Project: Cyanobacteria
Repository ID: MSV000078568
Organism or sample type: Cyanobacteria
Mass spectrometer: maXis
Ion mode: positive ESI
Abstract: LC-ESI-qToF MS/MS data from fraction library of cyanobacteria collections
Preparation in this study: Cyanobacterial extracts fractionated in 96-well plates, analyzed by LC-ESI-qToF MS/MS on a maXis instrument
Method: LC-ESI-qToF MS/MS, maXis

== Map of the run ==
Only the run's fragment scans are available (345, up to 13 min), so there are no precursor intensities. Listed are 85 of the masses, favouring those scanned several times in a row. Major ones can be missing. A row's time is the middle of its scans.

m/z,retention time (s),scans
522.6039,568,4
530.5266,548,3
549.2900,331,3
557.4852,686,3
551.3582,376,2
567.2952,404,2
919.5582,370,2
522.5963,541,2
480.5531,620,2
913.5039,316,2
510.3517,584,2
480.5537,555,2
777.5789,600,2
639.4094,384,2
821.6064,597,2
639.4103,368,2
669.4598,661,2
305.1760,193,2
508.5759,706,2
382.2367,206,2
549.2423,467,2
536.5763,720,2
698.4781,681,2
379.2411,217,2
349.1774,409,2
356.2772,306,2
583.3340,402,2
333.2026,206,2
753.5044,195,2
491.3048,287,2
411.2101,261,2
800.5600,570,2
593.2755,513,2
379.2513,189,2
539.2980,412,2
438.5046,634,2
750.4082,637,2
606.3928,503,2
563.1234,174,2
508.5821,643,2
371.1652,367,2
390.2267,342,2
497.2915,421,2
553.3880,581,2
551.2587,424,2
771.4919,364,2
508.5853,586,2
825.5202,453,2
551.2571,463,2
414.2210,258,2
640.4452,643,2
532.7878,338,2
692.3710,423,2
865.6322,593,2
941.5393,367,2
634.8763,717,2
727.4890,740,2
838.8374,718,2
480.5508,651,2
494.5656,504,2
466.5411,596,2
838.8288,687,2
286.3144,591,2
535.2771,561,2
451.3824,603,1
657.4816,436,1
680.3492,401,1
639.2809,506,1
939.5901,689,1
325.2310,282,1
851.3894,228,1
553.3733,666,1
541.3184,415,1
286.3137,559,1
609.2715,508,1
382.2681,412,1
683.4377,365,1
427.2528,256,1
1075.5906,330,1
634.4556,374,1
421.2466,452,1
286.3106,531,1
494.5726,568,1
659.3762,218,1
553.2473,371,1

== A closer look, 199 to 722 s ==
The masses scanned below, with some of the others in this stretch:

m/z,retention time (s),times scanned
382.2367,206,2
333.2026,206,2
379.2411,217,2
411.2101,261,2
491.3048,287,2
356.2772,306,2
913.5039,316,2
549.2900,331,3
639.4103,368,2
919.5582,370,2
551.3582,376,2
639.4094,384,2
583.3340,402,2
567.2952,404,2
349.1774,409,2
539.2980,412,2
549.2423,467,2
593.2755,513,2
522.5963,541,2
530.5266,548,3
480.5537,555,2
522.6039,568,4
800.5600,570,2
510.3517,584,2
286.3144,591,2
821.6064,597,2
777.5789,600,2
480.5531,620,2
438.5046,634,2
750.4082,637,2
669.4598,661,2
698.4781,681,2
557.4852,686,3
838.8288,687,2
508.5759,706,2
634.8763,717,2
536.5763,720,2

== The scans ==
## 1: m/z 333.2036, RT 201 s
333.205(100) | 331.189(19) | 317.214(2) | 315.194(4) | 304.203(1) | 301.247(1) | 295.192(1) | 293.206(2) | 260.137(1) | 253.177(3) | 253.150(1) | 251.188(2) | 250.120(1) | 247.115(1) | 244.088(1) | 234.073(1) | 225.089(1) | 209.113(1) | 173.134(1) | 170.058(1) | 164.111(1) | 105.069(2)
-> Best ion formula, uncertain: C20H29O4+. A better scan would help confirm this.

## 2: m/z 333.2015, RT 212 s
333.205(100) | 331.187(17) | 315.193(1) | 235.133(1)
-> Best ion formula, uncertain: C18H30NaO4+. Another ion of the same compound would help confirm this.

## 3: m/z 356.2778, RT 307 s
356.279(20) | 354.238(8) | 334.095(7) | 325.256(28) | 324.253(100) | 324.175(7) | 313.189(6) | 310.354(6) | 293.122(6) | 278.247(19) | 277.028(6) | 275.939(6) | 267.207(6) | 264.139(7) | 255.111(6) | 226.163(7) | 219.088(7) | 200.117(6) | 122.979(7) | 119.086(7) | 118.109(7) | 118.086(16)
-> Best ion formula, uncertain: C20H38NO4+.
Assigned peaks: m/z 356.279 C20H38NO4+ (precursor); m/z 324.253 C19H34NO3+ loss of CH4O; m/z 278.247 C18H32NO+ loss of C2H6O3; m/z 267.207 C20H27+; m/z 119.086 C9H11+; m/z 118.086 C5H12NO2+

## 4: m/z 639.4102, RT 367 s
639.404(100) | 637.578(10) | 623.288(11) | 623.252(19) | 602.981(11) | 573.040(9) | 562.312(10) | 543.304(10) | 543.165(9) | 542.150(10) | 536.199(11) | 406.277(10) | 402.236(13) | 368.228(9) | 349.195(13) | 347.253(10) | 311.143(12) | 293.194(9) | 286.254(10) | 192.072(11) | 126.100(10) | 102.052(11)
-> Best ion formula, uncertain: C33H60NaO10+. Another ion of the same compound would help confirm this.

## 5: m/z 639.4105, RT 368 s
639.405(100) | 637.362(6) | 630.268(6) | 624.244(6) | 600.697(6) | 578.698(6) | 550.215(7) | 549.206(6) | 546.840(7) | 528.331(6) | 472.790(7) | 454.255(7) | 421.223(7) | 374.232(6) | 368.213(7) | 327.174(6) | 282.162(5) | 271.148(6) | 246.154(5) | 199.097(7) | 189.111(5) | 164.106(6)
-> Best ion formula, uncertain: C33H60NaO10+. Another ion of the same compound would help confirm this.

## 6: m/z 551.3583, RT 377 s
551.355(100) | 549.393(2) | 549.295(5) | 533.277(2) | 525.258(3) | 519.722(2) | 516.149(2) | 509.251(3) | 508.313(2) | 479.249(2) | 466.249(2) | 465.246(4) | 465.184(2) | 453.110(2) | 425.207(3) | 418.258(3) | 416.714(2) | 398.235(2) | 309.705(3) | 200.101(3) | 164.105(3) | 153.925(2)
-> Best ion formula, uncertain: C29H52NaO8+. Another ion of the same compound would help confirm this.

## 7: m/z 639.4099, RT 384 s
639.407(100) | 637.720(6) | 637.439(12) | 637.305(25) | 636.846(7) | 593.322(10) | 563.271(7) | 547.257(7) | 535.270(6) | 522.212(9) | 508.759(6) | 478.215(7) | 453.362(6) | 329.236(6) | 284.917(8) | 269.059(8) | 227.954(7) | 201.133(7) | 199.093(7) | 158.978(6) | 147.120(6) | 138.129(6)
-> Best ion formula, uncertain: C33H60NaO10+. Another ion of the same compound would help confirm this.

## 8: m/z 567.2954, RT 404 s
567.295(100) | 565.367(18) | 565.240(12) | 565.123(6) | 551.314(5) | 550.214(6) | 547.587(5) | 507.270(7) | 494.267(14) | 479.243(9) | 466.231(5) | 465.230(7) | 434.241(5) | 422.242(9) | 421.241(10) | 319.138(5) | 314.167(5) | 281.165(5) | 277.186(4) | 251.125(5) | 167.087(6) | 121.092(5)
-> Likely formula C34H38N4O4 ([M+H]+, ion C34H39N4O4+). Likely class: Tetrapyrroles and derivatives. A better scan would help confirm this.
Assigned peaks: m/z 567.295 C34H39N4O4+ (precursor); m/z 507.270 C32H35N4O2+ loss of C2H4O2; m/z 494.267 C33H36NO3+ loss of CH3N3O; m/z 479.243 C30H31N4O2+ loss of C4H8O2; m/z 466.231 C33H28N3+; m/z 465.230 C29H29N4O2+ loss of C5H10O2; m/z 434.241 C26H32N3O3+ loss of C8H7NO; m/z 422.242 C25H32N3O3+ loss of C9H7NO; m/z 421.241 C28H29N4+ loss of C6H10O4; m/z 319.138 C15H19N4O4+; m/z 314.167 C21H20N3+; m/z 281.165 C18H21N2O+; m/z 277.186 C11H25N4O4+; m/z 251.125 C14H19O4+; m/z 167.087 C13H11+

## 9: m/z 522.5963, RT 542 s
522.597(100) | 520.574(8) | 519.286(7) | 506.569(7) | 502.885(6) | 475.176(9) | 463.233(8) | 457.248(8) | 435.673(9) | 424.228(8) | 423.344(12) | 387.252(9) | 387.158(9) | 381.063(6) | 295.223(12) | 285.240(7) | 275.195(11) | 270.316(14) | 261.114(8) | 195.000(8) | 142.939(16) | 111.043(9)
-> Best ion formula, uncertain: C36H76N+.

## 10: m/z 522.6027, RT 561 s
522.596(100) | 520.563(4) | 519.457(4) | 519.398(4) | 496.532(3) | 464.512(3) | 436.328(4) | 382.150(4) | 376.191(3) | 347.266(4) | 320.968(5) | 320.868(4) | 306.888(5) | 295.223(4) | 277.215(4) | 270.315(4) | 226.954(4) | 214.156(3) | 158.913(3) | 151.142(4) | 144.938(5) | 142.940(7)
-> Best ion formula, uncertain: C36H76N+. A better scan would help confirm this.

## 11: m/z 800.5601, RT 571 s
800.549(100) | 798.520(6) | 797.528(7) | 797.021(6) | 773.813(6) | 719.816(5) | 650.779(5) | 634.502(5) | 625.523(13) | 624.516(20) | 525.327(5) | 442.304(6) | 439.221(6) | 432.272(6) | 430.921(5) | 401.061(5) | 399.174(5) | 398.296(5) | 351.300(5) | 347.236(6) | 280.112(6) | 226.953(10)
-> Best ion formula, uncertain: C43H78NO12+. Another ion of the same compound would help confirm this.
Assigned peaks: m/z 800.549 C43H78NO12+ (precursor); m/z 634.502 C38H68NO6+ loss of C5H10O6; m/z 625.523 C41H69O4+; m/z 624.516 C37H70NO6+ loss of C6H8O6; m/z 525.327 C25H49O11+; m/z 442.304 C20H44NO9+; m/z 351.300 C26H39+; m/z 347.236 C25H31O+; m/z 280.112 C21H14N+

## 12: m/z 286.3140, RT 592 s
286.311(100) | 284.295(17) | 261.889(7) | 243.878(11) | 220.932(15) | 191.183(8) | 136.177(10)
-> Ion formula C18H40NO+; adduct and structure open. A better scan would help confirm this.

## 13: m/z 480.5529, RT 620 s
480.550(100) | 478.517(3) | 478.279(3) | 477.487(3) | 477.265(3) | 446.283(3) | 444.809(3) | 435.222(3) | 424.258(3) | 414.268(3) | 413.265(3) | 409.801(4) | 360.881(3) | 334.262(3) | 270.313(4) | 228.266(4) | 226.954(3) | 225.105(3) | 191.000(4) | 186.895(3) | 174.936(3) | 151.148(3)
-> Best ion formula, uncertain: C33H70N+. A better scan would help confirm this.

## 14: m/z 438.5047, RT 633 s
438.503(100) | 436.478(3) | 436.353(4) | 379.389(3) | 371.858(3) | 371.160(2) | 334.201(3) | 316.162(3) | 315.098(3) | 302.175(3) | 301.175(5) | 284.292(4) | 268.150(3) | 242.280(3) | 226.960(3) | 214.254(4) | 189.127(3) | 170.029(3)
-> Best ion formula, uncertain: C30H64N+. A better scan would help confirm this.

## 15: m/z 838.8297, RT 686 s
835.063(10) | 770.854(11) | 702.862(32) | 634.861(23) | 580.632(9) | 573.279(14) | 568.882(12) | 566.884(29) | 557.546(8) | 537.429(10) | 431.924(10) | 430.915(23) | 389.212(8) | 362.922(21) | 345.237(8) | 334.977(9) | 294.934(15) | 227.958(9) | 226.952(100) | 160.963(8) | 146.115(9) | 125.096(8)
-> Reads as salt cluster ion (C12H8O20F6Na11+). A better scan would help confirm this.

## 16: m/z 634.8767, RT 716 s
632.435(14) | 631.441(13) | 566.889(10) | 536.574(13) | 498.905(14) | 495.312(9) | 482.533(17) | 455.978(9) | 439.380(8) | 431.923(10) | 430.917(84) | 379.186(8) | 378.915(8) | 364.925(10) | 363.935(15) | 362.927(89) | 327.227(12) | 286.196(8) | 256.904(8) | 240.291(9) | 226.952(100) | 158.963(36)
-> Likely salt cluster ion.

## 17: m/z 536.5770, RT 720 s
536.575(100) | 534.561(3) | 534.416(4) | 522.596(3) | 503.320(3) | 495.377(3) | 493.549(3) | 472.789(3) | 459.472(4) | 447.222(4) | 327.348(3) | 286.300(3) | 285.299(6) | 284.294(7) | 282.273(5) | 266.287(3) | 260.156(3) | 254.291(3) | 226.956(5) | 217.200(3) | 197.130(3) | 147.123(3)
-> Best ion formula, uncertain: C36H74NO+. A better scan would help confirm this.

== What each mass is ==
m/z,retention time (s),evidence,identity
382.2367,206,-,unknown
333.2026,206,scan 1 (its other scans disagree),tentatively C20H29O4+
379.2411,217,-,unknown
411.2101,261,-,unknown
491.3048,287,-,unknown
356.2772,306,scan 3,tentatively C20H38NO4+
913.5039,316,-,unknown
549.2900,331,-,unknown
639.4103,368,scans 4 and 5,"tentatively C33H60NaO10+, in a PEG-type series, so probably a contaminant"
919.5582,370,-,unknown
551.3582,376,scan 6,tentatively C29H52NaO8+
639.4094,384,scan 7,"tentatively C33H60NaO10+, in a PEG-type series, so probably a contaminant"
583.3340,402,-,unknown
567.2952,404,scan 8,probably C34H38N4O4 [M+H]+
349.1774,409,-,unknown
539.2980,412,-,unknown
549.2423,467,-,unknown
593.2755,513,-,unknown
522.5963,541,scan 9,tentatively C36H76N+
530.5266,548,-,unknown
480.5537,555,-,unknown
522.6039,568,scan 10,tentatively C36H76N+
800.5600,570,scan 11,tentatively C43H78NO12+
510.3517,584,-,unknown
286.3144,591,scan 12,probably C18H40NO+
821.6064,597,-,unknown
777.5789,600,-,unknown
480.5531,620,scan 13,tentatively C33H70N+
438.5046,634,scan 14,tentatively C30H64N+
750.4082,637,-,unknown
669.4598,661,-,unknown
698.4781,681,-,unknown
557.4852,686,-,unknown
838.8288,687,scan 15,probably a salt cluster ion
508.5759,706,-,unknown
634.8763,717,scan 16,probably a salt cluster ion
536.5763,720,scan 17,tentatively C36H74NO+